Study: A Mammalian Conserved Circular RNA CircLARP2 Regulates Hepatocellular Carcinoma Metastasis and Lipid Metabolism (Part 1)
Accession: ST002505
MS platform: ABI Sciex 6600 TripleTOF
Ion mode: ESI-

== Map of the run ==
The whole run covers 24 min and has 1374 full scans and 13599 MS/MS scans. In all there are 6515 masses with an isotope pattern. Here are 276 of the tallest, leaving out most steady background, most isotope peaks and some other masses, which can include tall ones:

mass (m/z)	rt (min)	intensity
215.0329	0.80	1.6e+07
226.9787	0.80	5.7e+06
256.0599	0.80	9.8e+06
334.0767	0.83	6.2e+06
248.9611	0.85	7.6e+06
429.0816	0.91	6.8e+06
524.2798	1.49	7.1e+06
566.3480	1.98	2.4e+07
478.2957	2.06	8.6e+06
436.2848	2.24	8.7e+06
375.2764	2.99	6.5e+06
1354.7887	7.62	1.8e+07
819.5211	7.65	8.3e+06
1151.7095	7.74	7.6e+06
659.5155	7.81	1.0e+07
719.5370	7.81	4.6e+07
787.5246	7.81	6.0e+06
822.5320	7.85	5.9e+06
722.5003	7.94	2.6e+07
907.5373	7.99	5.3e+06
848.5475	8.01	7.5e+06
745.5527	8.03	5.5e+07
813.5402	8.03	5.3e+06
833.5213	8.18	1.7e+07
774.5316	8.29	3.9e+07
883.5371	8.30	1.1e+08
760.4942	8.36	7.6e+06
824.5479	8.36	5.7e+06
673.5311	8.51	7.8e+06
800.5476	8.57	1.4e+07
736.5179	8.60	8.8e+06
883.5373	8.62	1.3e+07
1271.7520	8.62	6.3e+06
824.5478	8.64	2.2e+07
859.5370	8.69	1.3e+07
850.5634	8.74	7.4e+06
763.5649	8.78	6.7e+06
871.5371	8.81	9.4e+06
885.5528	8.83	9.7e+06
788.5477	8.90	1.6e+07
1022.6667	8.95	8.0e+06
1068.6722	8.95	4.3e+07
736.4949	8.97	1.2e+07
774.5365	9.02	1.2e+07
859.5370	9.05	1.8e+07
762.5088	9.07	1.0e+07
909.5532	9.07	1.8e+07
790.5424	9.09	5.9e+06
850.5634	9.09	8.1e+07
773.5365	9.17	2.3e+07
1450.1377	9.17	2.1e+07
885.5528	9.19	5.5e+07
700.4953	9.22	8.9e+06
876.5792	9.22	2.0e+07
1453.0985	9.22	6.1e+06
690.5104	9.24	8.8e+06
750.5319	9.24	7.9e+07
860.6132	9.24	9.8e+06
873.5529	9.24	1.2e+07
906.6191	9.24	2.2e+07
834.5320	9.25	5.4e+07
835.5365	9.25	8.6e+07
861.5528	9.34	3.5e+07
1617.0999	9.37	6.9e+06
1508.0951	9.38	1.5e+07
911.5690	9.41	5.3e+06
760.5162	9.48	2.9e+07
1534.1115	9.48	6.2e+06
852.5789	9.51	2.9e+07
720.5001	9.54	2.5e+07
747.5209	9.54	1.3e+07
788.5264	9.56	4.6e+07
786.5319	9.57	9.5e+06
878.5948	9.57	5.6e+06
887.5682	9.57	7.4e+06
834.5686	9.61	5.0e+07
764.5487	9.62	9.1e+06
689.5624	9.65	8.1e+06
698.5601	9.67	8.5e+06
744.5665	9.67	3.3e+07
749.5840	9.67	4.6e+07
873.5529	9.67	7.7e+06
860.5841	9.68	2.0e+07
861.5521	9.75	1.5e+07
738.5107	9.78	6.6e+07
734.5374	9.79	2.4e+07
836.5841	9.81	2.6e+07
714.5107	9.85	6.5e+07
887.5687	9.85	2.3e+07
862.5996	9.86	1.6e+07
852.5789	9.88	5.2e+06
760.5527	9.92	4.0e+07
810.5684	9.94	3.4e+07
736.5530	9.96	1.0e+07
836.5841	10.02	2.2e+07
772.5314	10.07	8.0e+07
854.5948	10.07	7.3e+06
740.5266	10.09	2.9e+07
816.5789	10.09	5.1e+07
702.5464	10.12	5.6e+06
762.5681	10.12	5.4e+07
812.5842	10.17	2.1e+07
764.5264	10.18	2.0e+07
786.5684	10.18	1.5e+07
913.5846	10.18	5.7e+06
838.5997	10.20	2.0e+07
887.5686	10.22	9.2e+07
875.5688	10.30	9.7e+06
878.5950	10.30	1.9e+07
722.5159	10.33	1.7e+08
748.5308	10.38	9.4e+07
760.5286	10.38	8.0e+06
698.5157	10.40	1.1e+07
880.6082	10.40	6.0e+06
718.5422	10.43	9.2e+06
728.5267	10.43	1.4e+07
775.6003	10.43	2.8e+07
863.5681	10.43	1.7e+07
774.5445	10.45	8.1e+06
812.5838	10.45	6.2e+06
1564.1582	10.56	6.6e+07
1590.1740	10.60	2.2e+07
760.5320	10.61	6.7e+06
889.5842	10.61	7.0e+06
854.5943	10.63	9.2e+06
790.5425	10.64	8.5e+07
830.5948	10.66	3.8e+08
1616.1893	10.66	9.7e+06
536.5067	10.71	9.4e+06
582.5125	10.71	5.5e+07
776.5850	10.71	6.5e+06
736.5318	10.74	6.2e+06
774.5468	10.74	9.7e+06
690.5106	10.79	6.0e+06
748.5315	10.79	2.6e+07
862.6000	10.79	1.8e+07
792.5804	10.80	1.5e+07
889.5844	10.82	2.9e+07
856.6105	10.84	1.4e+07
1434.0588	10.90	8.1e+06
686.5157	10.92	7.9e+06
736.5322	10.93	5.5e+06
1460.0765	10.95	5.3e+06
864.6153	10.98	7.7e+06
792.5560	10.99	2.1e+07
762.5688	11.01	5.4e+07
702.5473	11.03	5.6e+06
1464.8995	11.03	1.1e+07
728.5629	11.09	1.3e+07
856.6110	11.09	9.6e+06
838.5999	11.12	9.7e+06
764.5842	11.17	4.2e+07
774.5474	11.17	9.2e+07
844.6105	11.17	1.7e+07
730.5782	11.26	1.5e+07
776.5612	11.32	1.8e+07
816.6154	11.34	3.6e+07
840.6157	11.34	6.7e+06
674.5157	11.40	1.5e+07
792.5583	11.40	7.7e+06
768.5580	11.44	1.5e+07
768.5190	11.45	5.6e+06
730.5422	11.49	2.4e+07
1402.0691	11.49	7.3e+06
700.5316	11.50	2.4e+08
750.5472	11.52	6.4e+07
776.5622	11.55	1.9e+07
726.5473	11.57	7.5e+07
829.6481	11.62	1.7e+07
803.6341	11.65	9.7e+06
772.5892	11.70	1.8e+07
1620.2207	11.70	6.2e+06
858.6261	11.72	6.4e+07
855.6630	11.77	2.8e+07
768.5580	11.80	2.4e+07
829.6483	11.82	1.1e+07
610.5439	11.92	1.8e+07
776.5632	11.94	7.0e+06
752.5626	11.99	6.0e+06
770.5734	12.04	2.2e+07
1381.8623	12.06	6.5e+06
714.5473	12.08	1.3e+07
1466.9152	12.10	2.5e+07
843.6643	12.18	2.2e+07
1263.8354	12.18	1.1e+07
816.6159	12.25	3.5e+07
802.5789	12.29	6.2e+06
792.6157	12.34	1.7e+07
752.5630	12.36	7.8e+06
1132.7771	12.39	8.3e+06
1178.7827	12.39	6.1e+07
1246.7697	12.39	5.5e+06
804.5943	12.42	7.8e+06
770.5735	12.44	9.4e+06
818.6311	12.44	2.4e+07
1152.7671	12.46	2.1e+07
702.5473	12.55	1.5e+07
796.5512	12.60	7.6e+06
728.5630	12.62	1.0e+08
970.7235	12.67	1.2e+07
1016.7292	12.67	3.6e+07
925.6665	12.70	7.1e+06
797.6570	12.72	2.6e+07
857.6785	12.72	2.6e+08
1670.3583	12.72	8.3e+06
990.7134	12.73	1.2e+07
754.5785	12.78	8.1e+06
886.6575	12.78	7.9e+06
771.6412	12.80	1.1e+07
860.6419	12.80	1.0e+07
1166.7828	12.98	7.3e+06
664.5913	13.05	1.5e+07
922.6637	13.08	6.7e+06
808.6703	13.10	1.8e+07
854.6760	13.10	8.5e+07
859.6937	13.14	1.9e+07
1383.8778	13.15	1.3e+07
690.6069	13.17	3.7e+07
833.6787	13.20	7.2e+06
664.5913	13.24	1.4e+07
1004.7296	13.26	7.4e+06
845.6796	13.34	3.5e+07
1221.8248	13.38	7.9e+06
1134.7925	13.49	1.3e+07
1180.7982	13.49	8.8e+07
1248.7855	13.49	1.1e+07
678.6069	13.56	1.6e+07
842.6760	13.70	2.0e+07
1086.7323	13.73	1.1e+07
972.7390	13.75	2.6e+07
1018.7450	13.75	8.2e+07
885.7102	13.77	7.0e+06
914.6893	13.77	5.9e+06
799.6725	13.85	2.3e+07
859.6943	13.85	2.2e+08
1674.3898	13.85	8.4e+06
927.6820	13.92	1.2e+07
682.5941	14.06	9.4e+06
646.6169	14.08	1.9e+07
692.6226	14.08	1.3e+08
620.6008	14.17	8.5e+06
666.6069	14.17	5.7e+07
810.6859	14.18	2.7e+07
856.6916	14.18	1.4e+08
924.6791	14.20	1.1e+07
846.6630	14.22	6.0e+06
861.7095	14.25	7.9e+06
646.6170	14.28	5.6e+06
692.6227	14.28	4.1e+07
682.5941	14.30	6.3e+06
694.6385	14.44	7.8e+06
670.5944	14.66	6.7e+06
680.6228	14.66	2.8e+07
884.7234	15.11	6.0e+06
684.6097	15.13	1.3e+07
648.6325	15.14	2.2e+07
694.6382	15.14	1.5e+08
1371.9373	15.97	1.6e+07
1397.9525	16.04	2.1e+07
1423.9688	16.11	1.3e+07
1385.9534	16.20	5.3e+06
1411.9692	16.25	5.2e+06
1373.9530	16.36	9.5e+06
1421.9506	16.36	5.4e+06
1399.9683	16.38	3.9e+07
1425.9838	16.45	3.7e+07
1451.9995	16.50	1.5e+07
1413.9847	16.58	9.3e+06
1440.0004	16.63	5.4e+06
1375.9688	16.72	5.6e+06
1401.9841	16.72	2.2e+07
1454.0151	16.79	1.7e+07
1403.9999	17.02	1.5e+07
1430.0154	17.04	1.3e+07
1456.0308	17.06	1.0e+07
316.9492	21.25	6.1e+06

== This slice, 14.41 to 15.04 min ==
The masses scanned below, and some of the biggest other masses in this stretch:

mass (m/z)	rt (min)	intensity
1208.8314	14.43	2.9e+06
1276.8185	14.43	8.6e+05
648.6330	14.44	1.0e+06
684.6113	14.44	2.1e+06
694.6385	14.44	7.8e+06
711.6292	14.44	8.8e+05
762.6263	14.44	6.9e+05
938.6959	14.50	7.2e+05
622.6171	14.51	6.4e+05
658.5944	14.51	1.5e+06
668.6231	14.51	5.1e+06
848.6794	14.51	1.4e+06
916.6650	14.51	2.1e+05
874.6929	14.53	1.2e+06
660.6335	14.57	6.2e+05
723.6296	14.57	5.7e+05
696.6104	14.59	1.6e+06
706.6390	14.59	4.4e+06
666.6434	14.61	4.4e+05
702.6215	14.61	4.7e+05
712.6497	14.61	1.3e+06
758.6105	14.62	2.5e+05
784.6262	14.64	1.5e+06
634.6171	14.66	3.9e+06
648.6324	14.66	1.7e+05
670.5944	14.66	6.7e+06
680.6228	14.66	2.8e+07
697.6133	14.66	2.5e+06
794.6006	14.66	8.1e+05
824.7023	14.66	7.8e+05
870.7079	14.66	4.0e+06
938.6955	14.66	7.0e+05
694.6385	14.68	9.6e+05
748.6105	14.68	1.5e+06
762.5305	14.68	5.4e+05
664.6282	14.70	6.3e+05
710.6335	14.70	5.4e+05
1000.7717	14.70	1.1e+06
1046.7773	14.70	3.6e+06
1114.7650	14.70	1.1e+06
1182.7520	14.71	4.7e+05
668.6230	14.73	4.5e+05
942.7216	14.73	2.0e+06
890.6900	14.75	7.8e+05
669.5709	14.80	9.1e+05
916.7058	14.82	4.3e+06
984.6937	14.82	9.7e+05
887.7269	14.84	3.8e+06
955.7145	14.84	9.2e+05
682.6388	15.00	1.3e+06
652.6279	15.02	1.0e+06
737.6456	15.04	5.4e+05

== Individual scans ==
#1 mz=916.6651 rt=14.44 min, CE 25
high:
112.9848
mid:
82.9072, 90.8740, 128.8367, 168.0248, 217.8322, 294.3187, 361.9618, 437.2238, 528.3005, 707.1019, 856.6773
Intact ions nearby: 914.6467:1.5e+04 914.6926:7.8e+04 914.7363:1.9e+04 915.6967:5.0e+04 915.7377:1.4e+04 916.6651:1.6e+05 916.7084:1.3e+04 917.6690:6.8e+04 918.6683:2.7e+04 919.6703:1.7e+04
Ion formula probably C48H96NNaO11P-. Another ion of the same compound would help confirm this.

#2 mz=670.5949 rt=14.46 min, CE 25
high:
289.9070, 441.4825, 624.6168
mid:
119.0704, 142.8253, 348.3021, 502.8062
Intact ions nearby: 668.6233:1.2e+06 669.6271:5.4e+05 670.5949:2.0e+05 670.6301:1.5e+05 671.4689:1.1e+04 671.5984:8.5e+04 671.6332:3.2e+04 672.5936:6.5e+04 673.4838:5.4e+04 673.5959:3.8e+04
Likely inorganic or metal-containing ion. Estimated probability 0.65.

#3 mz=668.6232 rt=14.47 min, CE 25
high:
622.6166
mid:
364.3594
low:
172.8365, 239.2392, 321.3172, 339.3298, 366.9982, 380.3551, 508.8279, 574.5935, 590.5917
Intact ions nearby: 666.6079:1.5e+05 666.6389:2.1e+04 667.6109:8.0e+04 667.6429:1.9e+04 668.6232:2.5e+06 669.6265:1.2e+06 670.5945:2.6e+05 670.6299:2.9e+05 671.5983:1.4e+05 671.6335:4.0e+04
Assigned ions: 622.6166 C40H80NO3-, 364.3594 C24H46NO-. The ion is C41H82NO5-. Estimated probability 1.00. Likely class: Sphingolipids.

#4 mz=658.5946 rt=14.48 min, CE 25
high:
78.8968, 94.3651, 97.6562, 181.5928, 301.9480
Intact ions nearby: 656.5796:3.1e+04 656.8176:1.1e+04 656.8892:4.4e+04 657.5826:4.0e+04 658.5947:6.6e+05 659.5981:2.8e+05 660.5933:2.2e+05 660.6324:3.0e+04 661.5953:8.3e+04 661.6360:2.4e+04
Appears at about the same time as scan 3, and together they fit one molecule, C40H81NO3, as [M+HCOO]- there and [M+Cl]- here. So this ion is probably C40H81ClNO3-.

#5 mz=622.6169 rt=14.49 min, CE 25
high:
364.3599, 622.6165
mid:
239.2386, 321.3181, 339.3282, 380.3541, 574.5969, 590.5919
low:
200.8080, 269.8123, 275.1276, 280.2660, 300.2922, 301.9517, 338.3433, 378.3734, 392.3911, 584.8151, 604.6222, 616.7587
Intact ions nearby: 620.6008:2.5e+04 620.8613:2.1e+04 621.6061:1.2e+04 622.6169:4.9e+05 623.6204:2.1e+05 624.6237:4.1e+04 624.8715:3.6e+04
Elutes with scan 3, and the two masses fit one molecule, C40H81NO3, as [M+HCOO]- there and [M-H]- here. Assigned product ions: 380.3541 C24H46NO2-, 364.3599 C24H46NO-. A weak lead: Cer 40:0;O2, C40H81NO3, [M-H]-. Estimated probability 0.51.

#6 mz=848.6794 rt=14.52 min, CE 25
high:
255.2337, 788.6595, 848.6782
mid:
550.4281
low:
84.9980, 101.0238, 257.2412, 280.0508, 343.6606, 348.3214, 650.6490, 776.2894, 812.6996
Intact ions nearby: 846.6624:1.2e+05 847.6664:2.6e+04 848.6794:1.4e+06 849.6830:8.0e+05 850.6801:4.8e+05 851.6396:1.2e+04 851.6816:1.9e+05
Assigned ions: 650.6490 C42H84NO3-, 255.2337 C16H31O2-. Likely formula C46H94NO7P ([M+HCOO]-, ion C47H95NO9P-). Estimated probability 0.99. Likely class: Glycerophospholipids.

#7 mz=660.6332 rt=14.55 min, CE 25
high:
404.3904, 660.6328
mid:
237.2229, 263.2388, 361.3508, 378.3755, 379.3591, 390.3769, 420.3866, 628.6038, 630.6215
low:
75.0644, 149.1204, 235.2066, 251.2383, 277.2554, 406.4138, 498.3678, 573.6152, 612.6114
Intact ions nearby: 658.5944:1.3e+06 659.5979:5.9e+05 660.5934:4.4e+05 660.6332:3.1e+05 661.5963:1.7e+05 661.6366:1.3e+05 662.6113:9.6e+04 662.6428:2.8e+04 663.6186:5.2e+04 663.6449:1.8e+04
Assigned product ions: 404.3904 C27H50NO-, 263.2388 C18H31O-. Likely formula C43H83NO3 ([M-H]-, ion C43H82NO3-). Estimated probability 0.99. Likely class: Sphingolipids.

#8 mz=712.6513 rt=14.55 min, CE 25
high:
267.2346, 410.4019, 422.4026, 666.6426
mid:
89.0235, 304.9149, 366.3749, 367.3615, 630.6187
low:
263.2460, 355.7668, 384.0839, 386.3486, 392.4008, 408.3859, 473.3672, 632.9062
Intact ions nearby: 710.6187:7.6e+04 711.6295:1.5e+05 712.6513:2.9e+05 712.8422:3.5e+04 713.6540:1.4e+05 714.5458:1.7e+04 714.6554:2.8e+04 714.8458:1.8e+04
Peaks explained: 666.6426 C42H84NO4-, 422.4026 C27H52NO2-, 410.4019 C26H52NO2-. The ion is C43H86NO6-. Estimated probability 1.00. Likely class: Sphingolipids.

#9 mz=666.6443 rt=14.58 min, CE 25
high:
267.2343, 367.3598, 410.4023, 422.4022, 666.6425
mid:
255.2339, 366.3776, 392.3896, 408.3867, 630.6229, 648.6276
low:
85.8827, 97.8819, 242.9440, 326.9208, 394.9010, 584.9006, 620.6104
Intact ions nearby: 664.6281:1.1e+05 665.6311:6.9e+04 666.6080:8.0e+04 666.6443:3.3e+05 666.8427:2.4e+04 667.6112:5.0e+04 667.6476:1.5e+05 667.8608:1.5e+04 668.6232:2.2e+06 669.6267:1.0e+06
Appears at about the same time as scan 8, and together they fit one molecule, C42H85NO4, as [M+HCOO]- there and [M-H]- here. So this ion is probably C42H84NO4-.

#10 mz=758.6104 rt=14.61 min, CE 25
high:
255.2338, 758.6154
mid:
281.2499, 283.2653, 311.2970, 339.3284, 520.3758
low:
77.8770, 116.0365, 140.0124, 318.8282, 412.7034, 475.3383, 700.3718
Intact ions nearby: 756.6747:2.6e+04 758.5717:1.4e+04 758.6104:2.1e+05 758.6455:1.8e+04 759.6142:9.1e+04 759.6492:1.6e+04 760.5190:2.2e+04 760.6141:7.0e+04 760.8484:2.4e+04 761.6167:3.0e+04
Assigned product ions: 339.3284 C22H43O2-, 311.2970 C20H39O2-, 283.2653 C18H35O2-, 281.2499 C18H33O2-, 255.2338 C16H31O2-. Likely formula C43H86NO7P ([M-H]-, ion C43H85NO7P-). Estimated probability 0.91.

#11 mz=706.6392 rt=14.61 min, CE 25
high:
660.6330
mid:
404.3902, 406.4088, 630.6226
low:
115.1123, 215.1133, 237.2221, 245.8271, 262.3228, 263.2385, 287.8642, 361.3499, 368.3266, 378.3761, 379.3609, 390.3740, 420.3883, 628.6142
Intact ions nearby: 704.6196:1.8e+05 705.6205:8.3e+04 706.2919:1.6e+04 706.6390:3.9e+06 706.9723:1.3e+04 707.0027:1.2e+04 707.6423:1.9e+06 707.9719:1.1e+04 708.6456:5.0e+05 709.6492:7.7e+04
Elutes with scan 7, and the two masses fit one molecule, C43H83NO3, as [M-H]- there and [M+HCOO]- here. That would make the ion C44H84NO5-.

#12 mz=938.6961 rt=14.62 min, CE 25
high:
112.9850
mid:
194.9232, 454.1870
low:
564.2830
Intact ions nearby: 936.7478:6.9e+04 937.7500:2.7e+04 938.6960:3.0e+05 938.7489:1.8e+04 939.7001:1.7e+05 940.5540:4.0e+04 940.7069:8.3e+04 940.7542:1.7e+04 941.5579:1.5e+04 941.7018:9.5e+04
The ion is C51H95F3NO10-. Another ion of the same compound would help confirm this. Estimated probability 0.93.

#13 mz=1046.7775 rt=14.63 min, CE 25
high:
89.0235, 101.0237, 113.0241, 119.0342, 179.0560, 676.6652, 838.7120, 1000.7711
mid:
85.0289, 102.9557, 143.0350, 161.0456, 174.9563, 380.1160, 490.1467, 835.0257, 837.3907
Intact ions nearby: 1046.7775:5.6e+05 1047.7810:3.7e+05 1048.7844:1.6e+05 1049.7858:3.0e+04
Fragments: 1000.7711 C56H106NO13-, 676.6652 C44H86NO3-, 179.0560 C6H11O6-, 143.0350 C6H7O4-, 113.0241 C5H5O3-, 101.0237 C4H5O3-. The ion is C57H108NO15-. Estimated probability 0.98. Likely class: Sphingolipids.

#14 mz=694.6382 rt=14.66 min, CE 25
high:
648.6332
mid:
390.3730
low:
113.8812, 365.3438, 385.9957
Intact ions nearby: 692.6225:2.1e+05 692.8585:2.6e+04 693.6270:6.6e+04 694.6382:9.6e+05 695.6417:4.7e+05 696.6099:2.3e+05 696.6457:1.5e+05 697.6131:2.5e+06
Fragment formulas: 648.6332 C42H82NO3-, 365.3438 C24H45O2-. The ion is C43H84NO5-. Estimated probability 1.00. Likely class: Sphingolipids.

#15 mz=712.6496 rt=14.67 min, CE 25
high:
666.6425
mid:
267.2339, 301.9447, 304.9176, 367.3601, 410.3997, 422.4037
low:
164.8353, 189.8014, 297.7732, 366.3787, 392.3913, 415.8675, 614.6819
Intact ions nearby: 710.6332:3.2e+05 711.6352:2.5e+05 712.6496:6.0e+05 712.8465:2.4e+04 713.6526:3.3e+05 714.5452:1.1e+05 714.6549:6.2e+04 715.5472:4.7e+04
Comes out with scan 9, and the two masses fit one molecule, C42H85NO4, as [M-H]- there and [M+HCOO]- here. The ion is then C43H86NO6-.

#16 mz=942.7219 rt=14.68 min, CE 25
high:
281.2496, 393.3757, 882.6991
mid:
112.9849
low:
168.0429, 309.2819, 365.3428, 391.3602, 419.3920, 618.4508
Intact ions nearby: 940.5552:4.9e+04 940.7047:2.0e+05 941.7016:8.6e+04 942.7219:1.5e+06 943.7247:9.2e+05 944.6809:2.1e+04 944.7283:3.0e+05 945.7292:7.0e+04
Fragment formulas: 882.6991 C51H97NO8P-, 393.3757 C26H49O2-, 281.2496 C18H33O2-. Fragments are those of a phosphatidylcholine. Mass fits PC 18:1_26:1, C52H100NO8P, as [M+HCOO]-.

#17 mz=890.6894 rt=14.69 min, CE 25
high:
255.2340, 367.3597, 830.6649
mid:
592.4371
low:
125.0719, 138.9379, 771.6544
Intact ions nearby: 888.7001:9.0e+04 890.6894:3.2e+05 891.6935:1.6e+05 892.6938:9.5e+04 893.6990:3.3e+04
Assigned ions: 830.6649 C47H93NO8P-, 592.4371 C31H63NO7P-, 367.3597 C24H47O2-, 255.2340 C16H31O2-. Lipid: PC 16:0_24:0 (C48H96NO8P, [M+HCOO]-). The spectrum gives chain length, not branching or attachment site.

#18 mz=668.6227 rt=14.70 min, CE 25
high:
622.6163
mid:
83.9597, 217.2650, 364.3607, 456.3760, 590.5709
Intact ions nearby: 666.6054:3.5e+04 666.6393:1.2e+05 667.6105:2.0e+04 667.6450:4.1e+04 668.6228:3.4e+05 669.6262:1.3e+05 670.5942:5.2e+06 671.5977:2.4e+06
Peaks explained: 622.6163 C40H80NO3-, 364.3607 C24H46NO-. The ion is C41H82NO5-. Estimated probability 0.97. Likely class: Sphingolipids.

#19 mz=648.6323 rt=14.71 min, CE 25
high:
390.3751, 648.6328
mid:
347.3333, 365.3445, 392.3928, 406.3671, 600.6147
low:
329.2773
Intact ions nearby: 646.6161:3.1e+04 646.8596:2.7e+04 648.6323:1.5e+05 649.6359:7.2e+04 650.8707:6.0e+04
Elutes with scan 14, whose fragments include this mass, so it may be a piece broken off in the ion source. From this scan alone: Fragments: 390.3751 C26H48NO-, 365.3445 C24H45O2-. Likely formula C42H83NO3 ([M-H]-, ion C42H82NO3-). Estimated probability 0.99.

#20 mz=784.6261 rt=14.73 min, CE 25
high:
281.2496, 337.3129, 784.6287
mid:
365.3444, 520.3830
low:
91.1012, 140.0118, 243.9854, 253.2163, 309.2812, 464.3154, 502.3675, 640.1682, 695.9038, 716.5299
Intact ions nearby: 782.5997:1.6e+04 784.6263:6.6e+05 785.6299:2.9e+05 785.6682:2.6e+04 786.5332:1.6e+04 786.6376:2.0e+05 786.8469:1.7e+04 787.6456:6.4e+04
Likely formula C45H88NO7P ([M-H]-, ion C45H87NO7P-). Estimated probability 1.00. Likely class: Glycerophospholipids.

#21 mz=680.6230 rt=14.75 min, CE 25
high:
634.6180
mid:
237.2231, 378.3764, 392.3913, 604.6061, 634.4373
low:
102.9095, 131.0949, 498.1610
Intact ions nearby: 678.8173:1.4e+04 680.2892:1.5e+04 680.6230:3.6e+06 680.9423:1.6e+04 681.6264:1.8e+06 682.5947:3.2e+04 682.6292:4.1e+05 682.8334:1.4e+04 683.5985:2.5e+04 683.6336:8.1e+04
Appears at about the same time as scan 14, and together they fit one molecule, C41H81NO3, as [M+CH3COO]- there and [M+HCOO]- here. The ion is then C42H82NO5-.

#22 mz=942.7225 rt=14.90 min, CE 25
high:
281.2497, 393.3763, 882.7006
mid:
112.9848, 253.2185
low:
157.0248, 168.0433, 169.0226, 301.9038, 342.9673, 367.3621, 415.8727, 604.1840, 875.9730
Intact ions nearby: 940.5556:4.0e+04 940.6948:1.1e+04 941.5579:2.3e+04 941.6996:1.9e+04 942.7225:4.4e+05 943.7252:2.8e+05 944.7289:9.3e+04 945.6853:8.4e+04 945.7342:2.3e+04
Assigned product ions: 882.7006 C51H97NO8P-, 281.2497 C18H33O2-. Level 3: PC 18:1_26:1 | C52H100NO8P | [M+HCOO]-.

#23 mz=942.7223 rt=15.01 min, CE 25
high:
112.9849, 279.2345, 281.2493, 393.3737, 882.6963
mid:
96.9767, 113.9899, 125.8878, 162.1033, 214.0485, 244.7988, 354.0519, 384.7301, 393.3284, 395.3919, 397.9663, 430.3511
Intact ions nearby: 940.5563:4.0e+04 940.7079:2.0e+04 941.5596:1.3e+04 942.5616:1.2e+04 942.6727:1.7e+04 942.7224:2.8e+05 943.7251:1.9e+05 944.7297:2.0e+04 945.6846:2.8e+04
Fragments are those of a phosphatidylcholine. Mass fits PC 44:2, C52H100NO8P, as [M+HCOO]-.

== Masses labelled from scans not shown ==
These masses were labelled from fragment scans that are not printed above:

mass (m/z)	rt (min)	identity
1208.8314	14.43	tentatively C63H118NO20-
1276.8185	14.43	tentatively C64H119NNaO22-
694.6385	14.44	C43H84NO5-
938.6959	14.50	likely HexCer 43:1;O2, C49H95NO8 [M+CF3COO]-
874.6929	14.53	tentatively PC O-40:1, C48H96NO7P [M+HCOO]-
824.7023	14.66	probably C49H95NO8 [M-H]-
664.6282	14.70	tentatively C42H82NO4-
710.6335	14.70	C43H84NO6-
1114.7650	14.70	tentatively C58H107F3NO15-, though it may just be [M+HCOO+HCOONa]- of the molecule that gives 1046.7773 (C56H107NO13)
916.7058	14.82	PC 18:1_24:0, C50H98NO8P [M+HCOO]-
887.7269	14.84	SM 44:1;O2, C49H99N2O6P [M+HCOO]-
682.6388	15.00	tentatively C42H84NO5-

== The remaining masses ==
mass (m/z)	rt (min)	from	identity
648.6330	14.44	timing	probably [M-H]- of the molecule that gives 694.6385 (C42H83NO3)
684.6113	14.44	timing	probably [M+Cl]- of the molecule that gives 694.6385 (C42H83NO3)
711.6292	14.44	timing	probably [M+NO3]- of the molecule that gives 694.6385 (C42H83NO3)
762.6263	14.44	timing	probably [M+HCOO+HCOONa]- of the molecule that gives 694.6385 (C42H83NO3)
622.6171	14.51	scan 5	tentatively Cer 40:0;O2, C40H81NO3 [M-H]-
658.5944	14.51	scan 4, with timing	probably [M+Cl]- of the molecule that gives 622.6171 (tentatively Cer 40:0;O2)
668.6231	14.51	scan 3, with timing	probably [M+HCOO]- of the molecule that gives 622.6171 (tentatively Cer 40:0;O2)
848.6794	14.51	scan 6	probably C46H94NO7P [M+HCOO]-
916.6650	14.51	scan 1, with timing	probably [M+HCOO+HCOONa]- of the molecule that gives 848.6794 (C46H94NO7P)
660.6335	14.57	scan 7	probably C43H83NO3 [M-H]-
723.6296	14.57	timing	probably [M+NO3]- of the molecule that gives 660.6335 (C43H83NO3)
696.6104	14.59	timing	probably [M+Cl]- of the molecule that gives 660.6335 (C43H83NO3)
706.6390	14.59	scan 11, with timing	probably [M+HCOO]- of the molecule that gives 660.6335 (C43H83NO3)
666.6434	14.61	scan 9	probably C42H85NO4 [M-H]-
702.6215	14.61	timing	probably [M+Cl]- of the molecule that gives 666.6434 (C42H85NO4)
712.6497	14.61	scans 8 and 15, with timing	probably [M+HCOO]- of the molecule that gives 666.6434 (C42H85NO4)
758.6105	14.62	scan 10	probably C43H86NO7P [M-H]-
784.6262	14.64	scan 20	probably C45H88NO7P [M-H]-
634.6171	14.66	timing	probably [M-H]- of the molecule that gives 680.6228 (C41H81NO3)
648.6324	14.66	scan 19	probably C42H83NO3 [M-H]-
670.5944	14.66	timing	probably [M+Cl]- of the molecule that gives 680.6228 (C41H81NO3)
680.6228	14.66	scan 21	C42H82NO5-, which with 634.6171, 670.5944, 697.6133 and 748.6105 fits [M+HCOO]- of C41H81NO3
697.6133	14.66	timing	probably [M+NO3]- of the molecule that gives 680.6228 (C41H81NO3)
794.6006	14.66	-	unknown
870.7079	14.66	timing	probably [M+HCOO]- of the molecule that gives 824.7023 (C49H95NO8)
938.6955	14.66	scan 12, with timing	probably [M+CF3COO]- of the molecule that gives 824.7023 (C49H95NO8)
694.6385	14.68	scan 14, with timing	probably [M+HCOO]- of the molecule that gives 648.6324 (C42H83NO3)
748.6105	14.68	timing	probably [M+HCOO+HCOONa]- of the molecule that gives 680.6228 (C41H81NO3)
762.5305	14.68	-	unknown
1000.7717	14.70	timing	probably [M-H]- of the molecule that gives 1046.7773 (C56H107NO13)
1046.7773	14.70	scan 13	C57H108NO15-, which with 1000.7717 fits [M+HCOO]- of C56H107NO13
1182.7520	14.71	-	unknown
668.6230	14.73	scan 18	C41H82NO5-
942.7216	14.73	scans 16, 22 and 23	PC 18:1_26:1, C52H100NO8P [M+HCOO]-
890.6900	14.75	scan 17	PC 16:0_24:0, C48H96NO8P [M+HCOO]-
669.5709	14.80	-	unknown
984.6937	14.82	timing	probably [M+HCOO+HCOONa]- of the molecule that gives 916.7058 (PC 18:1_24:0)
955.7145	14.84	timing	probably [M+HCOO+HCOONa]- of the molecule that gives 887.7269 (SM 44:1;O2)
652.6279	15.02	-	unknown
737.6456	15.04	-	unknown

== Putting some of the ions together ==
- At 14.44 min, 5 masses probably come from one molecule, C42H83NO3: 694.6385 [M+HCOO]-, 648.6330 [M-H]-, 684.6113 [M+Cl]-, 711.6292 [M+NO3]- and 762.6263 [M+HCOO+HCOONa]-.
- At 14.51 min, 3 masses probably come from one molecule, tentatively Cer 40:0;O2 (C40H81NO3): 622.6171 [M-H]-, 668.6231 [M+HCOO]- and 658.5944 [M+Cl]-.
- At 14.51 min, 2 masses probably come from one molecule, C46H94NO7P: 848.6794 [M+HCOO]- and 916.6650 [M+HCOO+HCOONa]-.
- At 14.57 min, 4 masses probably come from one molecule, C43H83NO3: 660.6335 [M-H]-, 706.6390 [M+HCOO]-, 696.6104 [M+Cl]- and 723.6296 [M+NO3]-.
- At 14.61 min, 3 masses probably come from one molecule, C42H85NO4: 666.6434 [M-H]-, 712.6497 [M+HCOO]- and 702.6215 [M+Cl]-.
- At 14.66 min, 2 masses probably come from one molecule, C42H83NO3: 648.6324 [M-H]- and 694.6385 [M+HCOO]-.
- At 14.66 min, 3 masses probably come from one molecule, C49H95NO8: 824.7023 [M-H]-, 870.7079 [M+HCOO]- and 938.6955 [M+CF3COO]-.
- At 14.66 min, 5 masses probably come from one molecule, C41H81NO3: 680.6228 [M+HCOO]-, 634.6171 [M-H]-, 670.5944 [M+Cl]-, 697.6133 [M+NO3]- and 748.6105 [M+HCOO+HCOONa]-.
- At 14.70 min, 2 masses probably come from one molecule, C56H107NO13: 1046.7773 [M+HCOO]- and 1000.7717 [M-H]-.
- At 14.82 min, 2 masses probably come from one molecule, PC 18:1_24:0 (C50H98NO8P): 916.7058 [M+HCOO]- and 984.6937 [M+HCOO+HCOONa]-.
- At 14.84 min, 2 masses probably come from one molecule, SM 44:1;O2 (C49H99N2O6P): 887.7269 [M+HCOO]- and 955.7145 [M+HCOO+HCOONa]-.